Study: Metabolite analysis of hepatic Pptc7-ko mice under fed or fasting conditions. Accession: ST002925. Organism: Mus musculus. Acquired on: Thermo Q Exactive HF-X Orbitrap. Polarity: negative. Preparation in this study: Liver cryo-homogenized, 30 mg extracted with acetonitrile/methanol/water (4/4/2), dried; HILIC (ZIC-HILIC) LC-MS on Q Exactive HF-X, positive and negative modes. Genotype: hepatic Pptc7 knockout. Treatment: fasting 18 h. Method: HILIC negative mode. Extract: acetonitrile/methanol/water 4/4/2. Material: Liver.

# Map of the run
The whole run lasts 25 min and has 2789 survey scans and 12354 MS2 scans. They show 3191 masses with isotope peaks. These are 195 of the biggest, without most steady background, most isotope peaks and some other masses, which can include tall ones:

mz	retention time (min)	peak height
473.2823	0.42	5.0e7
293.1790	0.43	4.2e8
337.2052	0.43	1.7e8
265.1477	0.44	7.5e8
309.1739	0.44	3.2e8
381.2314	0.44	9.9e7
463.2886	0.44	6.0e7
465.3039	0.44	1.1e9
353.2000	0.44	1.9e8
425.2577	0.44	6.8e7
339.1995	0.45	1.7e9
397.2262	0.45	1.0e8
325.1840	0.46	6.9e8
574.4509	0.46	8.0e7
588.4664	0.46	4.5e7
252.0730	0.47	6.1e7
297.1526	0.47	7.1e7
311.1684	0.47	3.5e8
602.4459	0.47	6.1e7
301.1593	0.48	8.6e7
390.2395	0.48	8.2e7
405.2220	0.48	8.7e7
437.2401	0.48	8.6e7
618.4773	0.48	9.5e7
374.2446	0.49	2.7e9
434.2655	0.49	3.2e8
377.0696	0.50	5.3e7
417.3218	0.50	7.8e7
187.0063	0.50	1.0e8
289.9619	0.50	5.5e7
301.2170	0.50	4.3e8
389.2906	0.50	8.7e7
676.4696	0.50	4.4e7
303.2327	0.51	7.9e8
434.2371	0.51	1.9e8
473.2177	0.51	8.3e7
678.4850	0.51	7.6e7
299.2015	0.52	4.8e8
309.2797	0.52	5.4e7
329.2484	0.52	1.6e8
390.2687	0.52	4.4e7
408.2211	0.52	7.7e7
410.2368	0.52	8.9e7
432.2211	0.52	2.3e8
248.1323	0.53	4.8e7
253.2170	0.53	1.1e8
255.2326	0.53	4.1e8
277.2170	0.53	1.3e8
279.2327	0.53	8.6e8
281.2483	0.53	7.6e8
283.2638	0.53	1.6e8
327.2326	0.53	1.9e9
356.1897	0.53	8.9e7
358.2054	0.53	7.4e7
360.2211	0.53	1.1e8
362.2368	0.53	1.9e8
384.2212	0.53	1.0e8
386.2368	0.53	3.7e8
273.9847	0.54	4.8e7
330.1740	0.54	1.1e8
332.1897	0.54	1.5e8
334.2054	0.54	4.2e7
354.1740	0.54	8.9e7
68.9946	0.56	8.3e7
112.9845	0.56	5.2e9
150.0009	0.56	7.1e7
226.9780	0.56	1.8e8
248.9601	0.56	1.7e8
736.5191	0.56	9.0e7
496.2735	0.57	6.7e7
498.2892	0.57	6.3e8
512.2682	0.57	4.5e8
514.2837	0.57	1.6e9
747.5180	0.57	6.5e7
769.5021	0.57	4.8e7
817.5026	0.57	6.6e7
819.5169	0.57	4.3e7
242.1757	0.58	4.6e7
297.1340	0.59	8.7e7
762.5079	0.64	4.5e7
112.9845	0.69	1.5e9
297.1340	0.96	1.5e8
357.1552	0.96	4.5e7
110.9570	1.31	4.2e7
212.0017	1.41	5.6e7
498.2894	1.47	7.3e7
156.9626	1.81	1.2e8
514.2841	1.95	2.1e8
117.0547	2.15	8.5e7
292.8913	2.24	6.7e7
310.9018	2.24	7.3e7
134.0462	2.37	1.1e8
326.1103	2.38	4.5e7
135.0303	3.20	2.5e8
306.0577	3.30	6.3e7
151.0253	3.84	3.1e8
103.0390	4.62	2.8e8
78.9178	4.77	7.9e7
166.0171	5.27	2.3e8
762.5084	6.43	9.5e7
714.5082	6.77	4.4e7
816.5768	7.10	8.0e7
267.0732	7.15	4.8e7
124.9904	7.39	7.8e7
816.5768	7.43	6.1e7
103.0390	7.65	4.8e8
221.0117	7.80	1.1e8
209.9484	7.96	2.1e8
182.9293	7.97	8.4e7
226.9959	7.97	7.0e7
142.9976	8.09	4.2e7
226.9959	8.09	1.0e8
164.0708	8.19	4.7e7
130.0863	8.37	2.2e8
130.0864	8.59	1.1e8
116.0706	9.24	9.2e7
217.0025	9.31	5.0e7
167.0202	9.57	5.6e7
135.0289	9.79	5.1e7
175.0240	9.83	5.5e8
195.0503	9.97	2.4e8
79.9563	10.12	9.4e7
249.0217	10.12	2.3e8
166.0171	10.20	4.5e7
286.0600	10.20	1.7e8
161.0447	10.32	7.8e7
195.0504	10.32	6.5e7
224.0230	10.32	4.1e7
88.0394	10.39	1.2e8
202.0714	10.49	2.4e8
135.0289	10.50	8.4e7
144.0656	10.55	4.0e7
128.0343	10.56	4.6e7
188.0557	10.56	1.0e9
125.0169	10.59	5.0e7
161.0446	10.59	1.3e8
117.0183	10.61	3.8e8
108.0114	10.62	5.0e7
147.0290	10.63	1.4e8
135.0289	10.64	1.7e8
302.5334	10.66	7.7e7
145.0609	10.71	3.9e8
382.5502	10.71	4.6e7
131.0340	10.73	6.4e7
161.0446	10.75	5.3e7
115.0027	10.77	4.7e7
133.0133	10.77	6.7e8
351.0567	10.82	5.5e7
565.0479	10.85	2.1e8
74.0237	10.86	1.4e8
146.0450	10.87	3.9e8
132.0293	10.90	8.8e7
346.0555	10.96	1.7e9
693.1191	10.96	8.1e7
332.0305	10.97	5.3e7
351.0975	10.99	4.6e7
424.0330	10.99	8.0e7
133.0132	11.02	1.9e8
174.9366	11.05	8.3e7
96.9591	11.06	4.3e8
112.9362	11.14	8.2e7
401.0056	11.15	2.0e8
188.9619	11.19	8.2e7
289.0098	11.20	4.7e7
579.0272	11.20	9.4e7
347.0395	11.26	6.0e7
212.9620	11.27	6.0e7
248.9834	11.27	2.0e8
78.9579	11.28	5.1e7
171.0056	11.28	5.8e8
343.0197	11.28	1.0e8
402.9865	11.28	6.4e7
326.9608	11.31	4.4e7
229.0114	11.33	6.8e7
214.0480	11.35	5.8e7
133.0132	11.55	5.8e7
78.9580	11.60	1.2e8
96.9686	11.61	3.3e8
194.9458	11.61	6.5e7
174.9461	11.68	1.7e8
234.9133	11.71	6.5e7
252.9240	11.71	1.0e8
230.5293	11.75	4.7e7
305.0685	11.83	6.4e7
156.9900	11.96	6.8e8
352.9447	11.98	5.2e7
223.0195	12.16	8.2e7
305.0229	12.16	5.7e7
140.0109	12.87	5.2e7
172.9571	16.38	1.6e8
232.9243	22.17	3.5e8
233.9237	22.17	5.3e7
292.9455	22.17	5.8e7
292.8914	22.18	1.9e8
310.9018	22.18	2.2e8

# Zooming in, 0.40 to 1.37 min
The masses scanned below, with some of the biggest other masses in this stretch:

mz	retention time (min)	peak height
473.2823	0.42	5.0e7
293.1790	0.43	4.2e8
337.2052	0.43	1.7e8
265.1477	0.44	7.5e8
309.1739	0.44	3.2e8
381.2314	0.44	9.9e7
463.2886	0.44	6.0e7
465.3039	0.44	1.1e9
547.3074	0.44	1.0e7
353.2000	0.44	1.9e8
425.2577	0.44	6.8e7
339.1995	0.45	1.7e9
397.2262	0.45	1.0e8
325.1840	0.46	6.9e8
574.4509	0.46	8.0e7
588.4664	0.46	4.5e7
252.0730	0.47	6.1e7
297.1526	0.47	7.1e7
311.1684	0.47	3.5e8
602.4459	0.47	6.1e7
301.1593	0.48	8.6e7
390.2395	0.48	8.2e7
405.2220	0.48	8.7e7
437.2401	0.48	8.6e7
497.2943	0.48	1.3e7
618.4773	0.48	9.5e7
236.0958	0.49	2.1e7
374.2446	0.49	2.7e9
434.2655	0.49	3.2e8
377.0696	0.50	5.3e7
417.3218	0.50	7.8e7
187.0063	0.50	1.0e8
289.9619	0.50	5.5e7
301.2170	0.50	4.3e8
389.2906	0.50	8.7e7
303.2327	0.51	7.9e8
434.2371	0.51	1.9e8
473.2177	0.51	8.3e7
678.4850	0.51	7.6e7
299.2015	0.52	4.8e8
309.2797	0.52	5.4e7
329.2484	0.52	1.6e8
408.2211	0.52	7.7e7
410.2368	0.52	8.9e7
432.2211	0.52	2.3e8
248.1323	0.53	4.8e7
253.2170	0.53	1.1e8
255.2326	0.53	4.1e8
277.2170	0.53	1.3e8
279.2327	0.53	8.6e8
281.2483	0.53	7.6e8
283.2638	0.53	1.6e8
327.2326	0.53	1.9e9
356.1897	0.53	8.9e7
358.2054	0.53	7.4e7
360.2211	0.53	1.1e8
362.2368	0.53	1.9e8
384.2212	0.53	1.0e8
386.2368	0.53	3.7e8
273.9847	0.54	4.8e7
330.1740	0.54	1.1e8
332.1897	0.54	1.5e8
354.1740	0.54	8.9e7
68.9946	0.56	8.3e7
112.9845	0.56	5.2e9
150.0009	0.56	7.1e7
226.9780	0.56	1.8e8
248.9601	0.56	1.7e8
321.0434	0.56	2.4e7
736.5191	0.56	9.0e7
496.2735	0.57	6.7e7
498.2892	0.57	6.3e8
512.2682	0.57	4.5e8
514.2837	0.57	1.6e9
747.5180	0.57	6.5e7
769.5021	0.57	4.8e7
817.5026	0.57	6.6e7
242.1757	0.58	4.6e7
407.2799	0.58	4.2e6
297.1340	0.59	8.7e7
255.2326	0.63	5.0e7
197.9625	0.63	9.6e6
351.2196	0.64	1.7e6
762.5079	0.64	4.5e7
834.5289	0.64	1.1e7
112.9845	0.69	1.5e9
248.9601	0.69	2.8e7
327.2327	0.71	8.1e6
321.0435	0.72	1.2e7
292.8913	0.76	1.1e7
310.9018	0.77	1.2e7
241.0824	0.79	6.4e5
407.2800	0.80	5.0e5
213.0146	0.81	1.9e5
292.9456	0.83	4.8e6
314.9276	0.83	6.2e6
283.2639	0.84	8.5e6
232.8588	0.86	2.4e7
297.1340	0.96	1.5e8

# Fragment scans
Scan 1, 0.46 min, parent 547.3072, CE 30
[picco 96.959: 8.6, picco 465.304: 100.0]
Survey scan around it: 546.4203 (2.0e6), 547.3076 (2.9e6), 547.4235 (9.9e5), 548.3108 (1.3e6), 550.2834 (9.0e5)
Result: Tentative composition C29H48NaO6S-. Another ion of the same compound would help confirm this.

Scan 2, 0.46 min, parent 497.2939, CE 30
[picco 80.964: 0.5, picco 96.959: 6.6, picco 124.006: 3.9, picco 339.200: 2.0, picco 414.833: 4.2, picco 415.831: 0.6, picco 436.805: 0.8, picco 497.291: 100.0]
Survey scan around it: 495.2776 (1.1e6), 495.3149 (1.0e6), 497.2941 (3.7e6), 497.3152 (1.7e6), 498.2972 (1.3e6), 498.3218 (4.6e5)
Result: Tentative composition C27H45O6S-.

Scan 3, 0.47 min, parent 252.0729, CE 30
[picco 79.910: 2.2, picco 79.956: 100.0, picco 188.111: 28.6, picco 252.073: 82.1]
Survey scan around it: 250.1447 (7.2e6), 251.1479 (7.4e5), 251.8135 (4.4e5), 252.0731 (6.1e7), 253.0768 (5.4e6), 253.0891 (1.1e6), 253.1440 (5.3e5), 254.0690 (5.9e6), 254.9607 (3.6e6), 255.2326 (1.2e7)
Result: Ranked ion formulas (unconfirmed): C9H18NO3S2-, score 0.70. Top candidate: [M-H]- of C9H19NO3S2.

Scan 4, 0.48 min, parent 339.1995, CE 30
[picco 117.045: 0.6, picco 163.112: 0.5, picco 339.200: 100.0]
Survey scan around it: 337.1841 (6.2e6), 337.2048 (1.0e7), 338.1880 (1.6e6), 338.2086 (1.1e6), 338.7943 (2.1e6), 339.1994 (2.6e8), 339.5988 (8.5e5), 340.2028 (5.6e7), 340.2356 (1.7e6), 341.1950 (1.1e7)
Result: Tentative composition C19H31O3S-. A better scan would help confirm this.

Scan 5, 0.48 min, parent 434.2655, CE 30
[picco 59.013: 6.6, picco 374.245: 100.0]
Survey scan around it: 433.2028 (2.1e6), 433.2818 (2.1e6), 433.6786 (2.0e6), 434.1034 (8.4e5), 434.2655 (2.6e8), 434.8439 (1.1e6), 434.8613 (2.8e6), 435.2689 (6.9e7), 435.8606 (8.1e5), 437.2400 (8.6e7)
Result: Likely formula C21H33N3O3 ([M+CH3COO]-, ion C23H36N3O5-).

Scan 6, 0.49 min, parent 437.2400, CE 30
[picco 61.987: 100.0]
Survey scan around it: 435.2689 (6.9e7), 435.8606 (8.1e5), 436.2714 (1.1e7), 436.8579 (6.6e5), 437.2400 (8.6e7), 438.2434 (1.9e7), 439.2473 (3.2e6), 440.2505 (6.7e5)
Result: Elutes with scan 5, and the two masses fit one molecule, C21H33N3O3, as [M+CH3COO]- there and [M+NO3]- here. Without that clue: Ranked ion formulas (unconfirmed): C21H33N4O6-, score 0.26.

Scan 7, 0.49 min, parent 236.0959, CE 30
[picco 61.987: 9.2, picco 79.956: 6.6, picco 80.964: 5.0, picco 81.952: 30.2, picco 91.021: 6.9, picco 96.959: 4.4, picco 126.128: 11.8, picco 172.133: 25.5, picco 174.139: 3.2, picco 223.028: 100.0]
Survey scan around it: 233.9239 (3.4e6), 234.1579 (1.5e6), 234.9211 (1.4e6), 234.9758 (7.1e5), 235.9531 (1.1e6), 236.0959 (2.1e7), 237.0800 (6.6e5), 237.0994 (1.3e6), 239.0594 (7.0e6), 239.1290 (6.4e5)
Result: Not annotated.

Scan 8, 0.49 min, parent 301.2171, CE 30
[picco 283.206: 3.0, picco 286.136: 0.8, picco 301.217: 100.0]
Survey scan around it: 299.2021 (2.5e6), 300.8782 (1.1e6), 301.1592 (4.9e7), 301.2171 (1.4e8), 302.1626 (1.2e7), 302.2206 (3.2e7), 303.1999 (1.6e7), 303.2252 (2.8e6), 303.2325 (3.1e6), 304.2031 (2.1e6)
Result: Ion formula C20H29O2-; adduct and structure open. A better scan would help confirm this.

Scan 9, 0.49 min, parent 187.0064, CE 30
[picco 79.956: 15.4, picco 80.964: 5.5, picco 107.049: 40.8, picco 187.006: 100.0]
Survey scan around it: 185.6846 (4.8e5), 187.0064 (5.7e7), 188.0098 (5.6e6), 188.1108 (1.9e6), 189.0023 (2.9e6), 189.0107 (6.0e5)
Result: Likely p-Cresol sulfate, Cc1ccc(OS(=O)(=O)O)cc1 (C7H8O4S, [M-H]-).
Ranked candidates for C7H8O4S [M-H]-:
- p-Cresol sulfate, Cc1ccc(OS(=O)(=O)O)cc1 (0.74)
- o-cresol sulfate, Cc1ccccc1OS(=O)(=O)O (0.05)
- other (0.21)
Fragment ions:
- 187.006: C7H7O4S- (precursor)
- 107.049: C7H7O- (loss of SO3)
- 80.964: HO3S-

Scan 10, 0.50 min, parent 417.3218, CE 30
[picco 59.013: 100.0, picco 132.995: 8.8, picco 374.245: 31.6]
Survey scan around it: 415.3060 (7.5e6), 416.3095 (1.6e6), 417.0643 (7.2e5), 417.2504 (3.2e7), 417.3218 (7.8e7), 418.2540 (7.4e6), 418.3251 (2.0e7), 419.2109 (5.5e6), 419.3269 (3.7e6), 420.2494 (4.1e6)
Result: Tentative composition C23H45O6-.
Fragment ions:
- 59.013: C2H3O2-

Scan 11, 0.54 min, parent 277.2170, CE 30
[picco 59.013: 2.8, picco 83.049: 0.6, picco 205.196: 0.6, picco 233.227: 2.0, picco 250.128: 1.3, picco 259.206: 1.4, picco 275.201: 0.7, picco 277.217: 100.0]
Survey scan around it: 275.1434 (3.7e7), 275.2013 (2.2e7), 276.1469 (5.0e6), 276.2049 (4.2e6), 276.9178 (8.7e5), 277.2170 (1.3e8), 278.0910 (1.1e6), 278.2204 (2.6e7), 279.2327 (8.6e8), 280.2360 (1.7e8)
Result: A weak lead: FA 18:3, C18H30O2, [M-H]-.
Fragment ions:
- 277.217: C18H29O2- (precursor)
- 259.206: C18H27O- (loss of H2O)
- 233.227: C17H29- (loss of CO2)
- 205.196: C15H25- (loss of C3H4O2)
- 83.049: C5H7O-
- 59.013: C2H3O2-

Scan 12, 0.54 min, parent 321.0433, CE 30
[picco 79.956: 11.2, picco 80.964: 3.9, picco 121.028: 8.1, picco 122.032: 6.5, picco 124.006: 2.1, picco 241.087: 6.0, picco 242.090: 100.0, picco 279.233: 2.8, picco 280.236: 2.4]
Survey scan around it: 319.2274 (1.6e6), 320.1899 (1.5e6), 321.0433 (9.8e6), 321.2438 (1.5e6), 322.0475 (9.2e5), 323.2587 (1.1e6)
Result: Likely formula C15H14O6S ([M-H]-, ion C15H13O6S-). Much of the strong signal is not assigned to this ion.

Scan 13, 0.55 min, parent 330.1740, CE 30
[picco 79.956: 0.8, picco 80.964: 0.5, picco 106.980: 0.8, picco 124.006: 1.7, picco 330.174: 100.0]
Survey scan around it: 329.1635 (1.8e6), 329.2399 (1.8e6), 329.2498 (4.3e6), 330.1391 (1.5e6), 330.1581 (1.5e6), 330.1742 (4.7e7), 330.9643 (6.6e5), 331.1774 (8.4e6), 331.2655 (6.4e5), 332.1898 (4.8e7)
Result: A weak lead: FA 14:2 amide of taurine, C16H29NO4S, [M-H]-.
Fragment ions:
- 330.174: C16H28NO4S- (precursor)
- 124.006: C2H6NO3S-
- 106.980: C2H3O3S-
- 80.964: HO3S-

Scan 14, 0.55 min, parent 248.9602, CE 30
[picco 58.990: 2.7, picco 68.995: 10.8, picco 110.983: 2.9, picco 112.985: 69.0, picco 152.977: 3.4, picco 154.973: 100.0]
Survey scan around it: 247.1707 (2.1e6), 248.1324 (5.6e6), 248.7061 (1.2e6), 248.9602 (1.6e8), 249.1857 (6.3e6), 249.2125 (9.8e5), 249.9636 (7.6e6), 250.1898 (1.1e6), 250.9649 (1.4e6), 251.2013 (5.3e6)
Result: Reads as inorganic or metal-containing ion.

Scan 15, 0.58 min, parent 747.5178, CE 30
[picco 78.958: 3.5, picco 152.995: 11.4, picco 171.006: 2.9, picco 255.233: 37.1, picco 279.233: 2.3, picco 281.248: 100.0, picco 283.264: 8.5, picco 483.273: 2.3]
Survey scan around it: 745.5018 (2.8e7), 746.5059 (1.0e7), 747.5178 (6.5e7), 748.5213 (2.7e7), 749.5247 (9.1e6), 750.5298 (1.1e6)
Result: [M-H]- of PG 16:0_18:1, C40H77O10P (rule-based lipid annotation).
Fragment ions:
- 152.995: C3H6O5P-

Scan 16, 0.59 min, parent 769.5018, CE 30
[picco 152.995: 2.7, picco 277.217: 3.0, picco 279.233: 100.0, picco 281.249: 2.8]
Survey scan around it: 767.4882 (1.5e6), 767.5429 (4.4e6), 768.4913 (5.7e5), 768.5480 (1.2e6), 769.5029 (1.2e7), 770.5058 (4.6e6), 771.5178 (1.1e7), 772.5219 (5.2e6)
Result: Appears at about the same time as scan 15, and together they fit one molecule, C40H77O10P, as [M-H]- there and [M+Na-2H]- here. That would make the ion C40H75NaO10P-.

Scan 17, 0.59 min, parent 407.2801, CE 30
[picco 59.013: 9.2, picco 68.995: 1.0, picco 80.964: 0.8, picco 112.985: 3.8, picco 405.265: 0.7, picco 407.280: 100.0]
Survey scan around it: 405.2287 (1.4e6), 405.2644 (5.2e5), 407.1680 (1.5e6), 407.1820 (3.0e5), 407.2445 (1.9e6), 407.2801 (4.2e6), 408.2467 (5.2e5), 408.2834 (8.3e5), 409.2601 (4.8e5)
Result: Tentative composition C24H39O5-. A better scan would help confirm this.
Fragment ions:
- 407.280: C24H39O5- (precursor)
- 59.013: C2H3O2-

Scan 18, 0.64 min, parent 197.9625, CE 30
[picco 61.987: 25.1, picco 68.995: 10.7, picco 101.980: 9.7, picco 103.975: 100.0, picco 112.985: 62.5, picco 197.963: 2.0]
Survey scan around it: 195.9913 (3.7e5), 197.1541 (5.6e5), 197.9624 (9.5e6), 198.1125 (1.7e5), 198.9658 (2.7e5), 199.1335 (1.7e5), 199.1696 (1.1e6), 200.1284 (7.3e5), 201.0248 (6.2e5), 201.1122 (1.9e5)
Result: Reads as inorganic or metal-containing ion.

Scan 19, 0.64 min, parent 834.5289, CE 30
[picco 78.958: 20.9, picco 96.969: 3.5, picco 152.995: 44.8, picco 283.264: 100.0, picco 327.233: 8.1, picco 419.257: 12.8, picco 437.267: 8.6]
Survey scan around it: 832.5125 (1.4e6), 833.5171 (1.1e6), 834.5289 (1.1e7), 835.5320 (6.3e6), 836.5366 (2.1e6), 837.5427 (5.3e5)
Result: Ion formula C46H77NO10P-; adduct and structure open.

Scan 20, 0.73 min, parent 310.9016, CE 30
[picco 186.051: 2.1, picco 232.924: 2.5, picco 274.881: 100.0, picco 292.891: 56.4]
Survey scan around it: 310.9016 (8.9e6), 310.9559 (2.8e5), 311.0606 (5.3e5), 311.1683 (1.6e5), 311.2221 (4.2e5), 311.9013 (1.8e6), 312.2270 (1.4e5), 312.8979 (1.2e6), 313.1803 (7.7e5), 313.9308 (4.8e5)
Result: Reads as inorganic or metal-containing ion.

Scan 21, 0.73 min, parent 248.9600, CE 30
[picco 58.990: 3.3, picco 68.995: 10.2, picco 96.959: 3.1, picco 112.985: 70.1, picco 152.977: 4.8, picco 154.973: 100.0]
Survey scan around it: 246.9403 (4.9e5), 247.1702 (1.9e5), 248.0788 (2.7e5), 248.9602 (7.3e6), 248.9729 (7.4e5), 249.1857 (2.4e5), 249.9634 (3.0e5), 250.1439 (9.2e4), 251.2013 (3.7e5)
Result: Reads as inorganic or metal-containing ion.

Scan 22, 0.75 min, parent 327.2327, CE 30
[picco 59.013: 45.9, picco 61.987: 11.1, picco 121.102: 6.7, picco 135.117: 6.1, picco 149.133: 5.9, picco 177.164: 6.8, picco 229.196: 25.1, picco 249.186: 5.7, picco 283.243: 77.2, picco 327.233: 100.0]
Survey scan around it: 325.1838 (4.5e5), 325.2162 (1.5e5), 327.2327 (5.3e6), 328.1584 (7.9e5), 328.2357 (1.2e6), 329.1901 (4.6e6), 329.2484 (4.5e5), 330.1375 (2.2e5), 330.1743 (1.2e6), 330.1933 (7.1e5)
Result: Not annotated.

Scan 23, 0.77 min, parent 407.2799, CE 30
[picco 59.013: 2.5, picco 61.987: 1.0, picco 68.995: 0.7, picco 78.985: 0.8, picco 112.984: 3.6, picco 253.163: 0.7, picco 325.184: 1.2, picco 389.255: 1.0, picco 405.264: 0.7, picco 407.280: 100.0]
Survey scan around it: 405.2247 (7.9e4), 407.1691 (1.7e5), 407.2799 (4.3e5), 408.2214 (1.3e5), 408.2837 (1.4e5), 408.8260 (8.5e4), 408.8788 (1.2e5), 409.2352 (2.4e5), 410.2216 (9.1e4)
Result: Tentative composition C24H39O5-.

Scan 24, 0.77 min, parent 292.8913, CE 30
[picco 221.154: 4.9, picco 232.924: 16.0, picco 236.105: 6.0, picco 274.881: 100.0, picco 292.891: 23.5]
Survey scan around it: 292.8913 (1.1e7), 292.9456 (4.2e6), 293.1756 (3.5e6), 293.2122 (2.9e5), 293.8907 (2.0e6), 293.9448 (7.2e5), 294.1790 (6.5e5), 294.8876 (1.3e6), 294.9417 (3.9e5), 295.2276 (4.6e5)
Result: Reads as inorganic or metal-containing ion.

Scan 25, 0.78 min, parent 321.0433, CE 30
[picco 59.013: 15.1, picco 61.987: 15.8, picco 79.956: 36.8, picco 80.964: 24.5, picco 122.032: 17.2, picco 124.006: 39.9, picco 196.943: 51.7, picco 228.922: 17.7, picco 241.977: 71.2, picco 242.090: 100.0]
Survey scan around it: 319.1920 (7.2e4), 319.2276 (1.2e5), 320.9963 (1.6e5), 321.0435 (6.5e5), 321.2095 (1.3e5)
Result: Ion formula C15H13O6S-; adduct and structure open. A better scan would help confirm this. Much of the strong signal is not assigned to this ion.

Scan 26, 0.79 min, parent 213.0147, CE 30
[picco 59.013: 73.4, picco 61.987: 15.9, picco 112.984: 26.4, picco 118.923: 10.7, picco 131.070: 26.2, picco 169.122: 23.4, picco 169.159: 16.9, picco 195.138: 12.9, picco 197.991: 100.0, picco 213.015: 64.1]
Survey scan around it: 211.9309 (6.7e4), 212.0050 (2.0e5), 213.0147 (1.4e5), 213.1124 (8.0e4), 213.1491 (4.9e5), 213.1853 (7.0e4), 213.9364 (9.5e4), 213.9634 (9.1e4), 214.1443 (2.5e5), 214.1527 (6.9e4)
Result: Tentative composition C7H5N2O6-. This spectrum alone may not be enough to confirm it. The spectrum may be mixed.

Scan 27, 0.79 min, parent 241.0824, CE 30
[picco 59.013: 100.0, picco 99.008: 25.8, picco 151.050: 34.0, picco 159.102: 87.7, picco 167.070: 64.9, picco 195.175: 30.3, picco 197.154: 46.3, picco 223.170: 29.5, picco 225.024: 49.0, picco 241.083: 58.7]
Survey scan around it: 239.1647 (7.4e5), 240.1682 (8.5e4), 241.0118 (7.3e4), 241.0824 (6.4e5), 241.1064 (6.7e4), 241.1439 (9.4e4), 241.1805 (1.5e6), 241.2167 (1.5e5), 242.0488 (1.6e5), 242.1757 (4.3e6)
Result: [M-H]- of C10H14N2O5; best candidate, uncertain: Thymidine, Cc1cn(C2CC(O)C(CO)O2)c(=O)[nH]c1=O. The spectrum may be mixed.

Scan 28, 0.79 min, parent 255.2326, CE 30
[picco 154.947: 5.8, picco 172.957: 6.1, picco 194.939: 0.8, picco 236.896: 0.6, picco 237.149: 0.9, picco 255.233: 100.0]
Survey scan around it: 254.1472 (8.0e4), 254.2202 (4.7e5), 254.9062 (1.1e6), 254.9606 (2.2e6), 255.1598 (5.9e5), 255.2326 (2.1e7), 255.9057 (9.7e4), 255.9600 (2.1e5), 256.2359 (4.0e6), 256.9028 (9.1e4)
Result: Tentative composition C16H31O2-. Possibly formed in the source.

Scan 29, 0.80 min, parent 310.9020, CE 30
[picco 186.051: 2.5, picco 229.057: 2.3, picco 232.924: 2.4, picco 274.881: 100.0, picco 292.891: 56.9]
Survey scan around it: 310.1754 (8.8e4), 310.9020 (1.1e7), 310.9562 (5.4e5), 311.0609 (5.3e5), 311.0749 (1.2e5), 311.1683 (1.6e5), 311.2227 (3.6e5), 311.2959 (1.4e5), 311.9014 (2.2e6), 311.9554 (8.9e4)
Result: Reads as inorganic or metal-containing ion.

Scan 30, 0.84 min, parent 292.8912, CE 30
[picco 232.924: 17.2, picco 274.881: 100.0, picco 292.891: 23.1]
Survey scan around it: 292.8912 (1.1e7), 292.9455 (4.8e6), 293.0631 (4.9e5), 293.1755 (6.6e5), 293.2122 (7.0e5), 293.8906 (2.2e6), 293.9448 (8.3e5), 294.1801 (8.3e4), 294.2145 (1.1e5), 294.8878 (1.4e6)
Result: Tentative composition C5H3Cl2O8S-.
Fragment ions:
- 292.891: C5H3Cl2O8S- (precursor)
- 274.881: C5HCl2O7S- (loss of H2O)
- 232.924: C4H3Cl2O7- (loss of COS)

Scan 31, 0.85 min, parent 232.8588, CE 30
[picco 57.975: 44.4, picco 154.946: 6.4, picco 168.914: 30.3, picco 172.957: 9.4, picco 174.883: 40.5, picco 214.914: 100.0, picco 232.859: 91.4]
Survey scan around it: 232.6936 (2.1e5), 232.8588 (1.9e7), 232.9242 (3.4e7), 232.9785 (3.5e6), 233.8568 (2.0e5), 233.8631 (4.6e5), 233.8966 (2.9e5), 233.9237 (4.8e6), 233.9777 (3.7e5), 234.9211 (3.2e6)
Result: Reads as inorganic or metal-containing ion. The spectrum may be mixed.

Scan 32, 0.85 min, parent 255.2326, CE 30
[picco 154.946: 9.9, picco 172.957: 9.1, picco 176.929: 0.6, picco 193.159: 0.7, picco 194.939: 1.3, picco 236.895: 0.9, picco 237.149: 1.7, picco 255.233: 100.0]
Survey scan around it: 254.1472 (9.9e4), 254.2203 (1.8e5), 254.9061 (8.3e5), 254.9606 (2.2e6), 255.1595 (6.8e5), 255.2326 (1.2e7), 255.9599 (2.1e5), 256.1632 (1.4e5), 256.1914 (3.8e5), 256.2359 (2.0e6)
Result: Likely formula C16H32O2 ([M-H]-, ion C16H31O2-).

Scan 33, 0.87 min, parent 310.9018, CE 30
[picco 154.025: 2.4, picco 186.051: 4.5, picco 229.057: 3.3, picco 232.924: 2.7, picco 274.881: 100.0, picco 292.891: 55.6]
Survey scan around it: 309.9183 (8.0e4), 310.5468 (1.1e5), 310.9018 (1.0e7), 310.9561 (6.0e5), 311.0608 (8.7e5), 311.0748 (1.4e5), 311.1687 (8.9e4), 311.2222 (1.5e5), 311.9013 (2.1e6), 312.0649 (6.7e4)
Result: Reads as inorganic or metal-containing ion.

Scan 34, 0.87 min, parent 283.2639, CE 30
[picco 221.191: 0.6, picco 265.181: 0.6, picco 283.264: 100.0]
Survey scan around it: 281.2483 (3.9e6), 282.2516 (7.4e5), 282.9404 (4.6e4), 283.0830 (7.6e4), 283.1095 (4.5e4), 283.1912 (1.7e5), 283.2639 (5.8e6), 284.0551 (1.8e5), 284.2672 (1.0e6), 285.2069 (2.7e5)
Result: Ion formula C18H35O2-; adduct and structure open. A better scan would help confirm this.

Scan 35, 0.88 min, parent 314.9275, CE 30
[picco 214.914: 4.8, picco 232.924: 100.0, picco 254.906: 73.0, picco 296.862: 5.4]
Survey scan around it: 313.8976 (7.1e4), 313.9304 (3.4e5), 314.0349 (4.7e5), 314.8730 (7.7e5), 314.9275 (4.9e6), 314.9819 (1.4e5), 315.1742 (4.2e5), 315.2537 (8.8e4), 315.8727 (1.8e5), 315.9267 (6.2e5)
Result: Reads as inorganic or metal-containing ion.

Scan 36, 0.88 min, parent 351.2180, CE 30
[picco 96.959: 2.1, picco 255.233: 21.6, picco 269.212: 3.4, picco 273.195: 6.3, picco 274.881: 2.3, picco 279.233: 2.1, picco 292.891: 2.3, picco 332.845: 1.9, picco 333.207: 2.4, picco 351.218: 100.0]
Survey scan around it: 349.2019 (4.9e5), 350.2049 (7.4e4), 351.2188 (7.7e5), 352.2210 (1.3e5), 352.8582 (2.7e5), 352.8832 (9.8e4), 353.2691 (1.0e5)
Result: Unknown.

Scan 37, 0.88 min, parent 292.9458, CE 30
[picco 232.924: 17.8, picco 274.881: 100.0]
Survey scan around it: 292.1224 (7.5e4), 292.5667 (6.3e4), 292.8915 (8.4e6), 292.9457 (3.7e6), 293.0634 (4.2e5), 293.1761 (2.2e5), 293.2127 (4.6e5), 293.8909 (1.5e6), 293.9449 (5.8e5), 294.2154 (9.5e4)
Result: Reads as inorganic or metal-containing ion. A better scan would help confirm this. The spectrum may be mixed.

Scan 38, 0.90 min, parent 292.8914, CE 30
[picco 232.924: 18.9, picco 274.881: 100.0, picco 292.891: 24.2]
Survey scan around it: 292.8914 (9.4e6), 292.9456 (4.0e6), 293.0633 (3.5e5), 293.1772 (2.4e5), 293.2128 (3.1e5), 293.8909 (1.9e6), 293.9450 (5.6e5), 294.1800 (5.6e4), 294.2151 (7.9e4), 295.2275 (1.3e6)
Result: Tentative composition C5H3Cl2O8S-.
Fragment ions:
- 292.891: C5H3Cl2O8S- (precursor)
- 274.881: C5HCl2O7S- (loss of H2O)
- 232.924: C4H3Cl2O7- (loss of COS)

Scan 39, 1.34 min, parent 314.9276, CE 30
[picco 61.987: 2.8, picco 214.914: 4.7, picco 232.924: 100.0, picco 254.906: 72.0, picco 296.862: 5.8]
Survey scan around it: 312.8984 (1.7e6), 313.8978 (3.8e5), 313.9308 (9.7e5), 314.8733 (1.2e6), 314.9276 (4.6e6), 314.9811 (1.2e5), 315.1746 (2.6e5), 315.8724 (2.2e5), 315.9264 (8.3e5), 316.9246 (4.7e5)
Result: Reads as inorganic or metal-containing ion.

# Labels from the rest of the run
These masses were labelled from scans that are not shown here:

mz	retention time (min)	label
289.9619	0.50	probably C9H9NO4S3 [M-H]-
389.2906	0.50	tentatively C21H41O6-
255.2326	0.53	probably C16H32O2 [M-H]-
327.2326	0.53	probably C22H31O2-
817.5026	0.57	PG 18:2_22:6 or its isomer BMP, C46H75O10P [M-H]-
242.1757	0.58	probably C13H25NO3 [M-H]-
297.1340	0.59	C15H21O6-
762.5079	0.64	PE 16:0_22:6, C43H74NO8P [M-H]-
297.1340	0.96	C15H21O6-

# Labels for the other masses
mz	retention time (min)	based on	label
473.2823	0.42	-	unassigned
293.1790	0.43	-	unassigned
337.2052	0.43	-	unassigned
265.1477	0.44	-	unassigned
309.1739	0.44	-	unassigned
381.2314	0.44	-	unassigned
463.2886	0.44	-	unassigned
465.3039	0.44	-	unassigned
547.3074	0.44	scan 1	tentatively C29H48NaO6S-
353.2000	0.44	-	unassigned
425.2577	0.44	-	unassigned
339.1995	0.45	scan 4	tentatively C19H31O3S-
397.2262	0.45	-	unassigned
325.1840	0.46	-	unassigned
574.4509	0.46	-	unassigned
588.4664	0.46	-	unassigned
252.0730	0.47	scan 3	unassigned
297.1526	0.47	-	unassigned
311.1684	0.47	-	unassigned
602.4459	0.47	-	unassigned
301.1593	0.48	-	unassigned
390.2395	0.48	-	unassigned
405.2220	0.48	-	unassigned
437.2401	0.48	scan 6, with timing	probably [M+NO3]- of the molecule that gives 434.2655 (C21H33N3O3)
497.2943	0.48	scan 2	tentatively C27H45O6S-
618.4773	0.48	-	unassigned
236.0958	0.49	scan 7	unassigned
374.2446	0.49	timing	probably [M-H]- of the molecule that gives 434.2655 (C21H33N3O3)
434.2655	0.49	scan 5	probably C21H33N3O3 [M+CH3COO]-
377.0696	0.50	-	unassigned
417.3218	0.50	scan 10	tentatively C23H45O6-
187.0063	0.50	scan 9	likely p-Cresol sulfate, C7H8O4S [M-H]-
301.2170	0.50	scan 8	probably C20H29O2-
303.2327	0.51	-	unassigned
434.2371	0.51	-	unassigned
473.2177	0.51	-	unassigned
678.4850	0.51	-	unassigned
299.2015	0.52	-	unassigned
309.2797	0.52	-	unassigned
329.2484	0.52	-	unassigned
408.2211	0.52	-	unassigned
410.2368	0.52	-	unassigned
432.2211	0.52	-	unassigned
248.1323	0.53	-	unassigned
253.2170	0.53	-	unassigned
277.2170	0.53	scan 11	tentatively FA 18:3, C18H30O2 [M-H]-
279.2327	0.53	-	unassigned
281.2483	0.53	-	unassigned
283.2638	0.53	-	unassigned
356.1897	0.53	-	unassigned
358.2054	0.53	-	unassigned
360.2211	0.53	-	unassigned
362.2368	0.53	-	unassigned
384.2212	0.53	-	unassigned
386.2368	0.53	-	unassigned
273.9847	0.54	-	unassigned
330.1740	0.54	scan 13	tentatively FA 14:2 amide of taurine, C16H29NO4S [M-H]-
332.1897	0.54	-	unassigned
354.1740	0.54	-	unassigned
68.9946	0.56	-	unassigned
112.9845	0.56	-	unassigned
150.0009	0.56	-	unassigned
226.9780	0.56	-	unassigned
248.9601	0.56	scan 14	probably an inorganic or metal-containing ion
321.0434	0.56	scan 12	probably C15H14O6S [M-H]- (the spectrum may be mixed)
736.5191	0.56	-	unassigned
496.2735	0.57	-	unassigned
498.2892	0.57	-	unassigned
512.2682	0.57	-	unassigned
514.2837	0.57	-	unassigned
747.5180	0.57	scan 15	PG 16:0_18:1 or its isomer BMP, C40H77O10P [M-H]-
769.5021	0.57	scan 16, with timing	probably [M+Na-2H]- of the molecule that gives 747.5180 (PG 16:0_18:1 or its isomer BMP)
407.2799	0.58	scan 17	tentatively C24H39O5-
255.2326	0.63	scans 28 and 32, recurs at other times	probably C16H32O2 [M-H]- (perhaps background, or a peak's tail)
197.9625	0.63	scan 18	probably an inorganic or metal-containing ion
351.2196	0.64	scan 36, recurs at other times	unassigned (perhaps background, or a peak's tail)
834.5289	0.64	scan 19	probably C46H77NO10P-
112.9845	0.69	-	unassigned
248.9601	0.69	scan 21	probably an inorganic or metal-containing ion
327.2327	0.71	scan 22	unassigned
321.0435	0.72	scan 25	probably C15H13O6S- (the spectrum may be mixed)
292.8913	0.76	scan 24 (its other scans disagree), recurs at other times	probably an inorganic or metal-containing ion (perhaps background, or a peak's tail)
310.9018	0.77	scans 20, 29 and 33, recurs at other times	probably an inorganic or metal-containing ion (perhaps background, or a peak's tail)
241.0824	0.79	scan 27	tentatively Thymidine, C10H14N2O5 [M-H]- (the spectrum may be mixed)
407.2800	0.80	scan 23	tentatively C24H39O5-
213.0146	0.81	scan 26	tentatively C7H5N2O6- (the spectrum may be mixed)
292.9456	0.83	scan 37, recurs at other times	probably an inorganic or metal-containing ion (perhaps background, or a peak's tail)
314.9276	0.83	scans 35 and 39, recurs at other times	probably an inorganic or metal-containing ion (perhaps background, or a peak's tail)
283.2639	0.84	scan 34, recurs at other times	probably C18H35O2- (perhaps background, or a peak's tail)
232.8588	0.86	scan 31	probably an inorganic or metal-containing ion

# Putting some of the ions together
- At 0.49 min, 3 masses probably come from one molecule, C21H33N3O3: 434.2655 [M+CH3COO]-, 374.2446 [M-H]- and 437.2401 [M+NO3]-.
- At 0.57 min, 2 masses probably come from one molecule, PG 16:0_18:1 or its isomer BMP (C40H77O10P): 747.5180 [M-H]- and 769.5021 [M+Na-2H]-.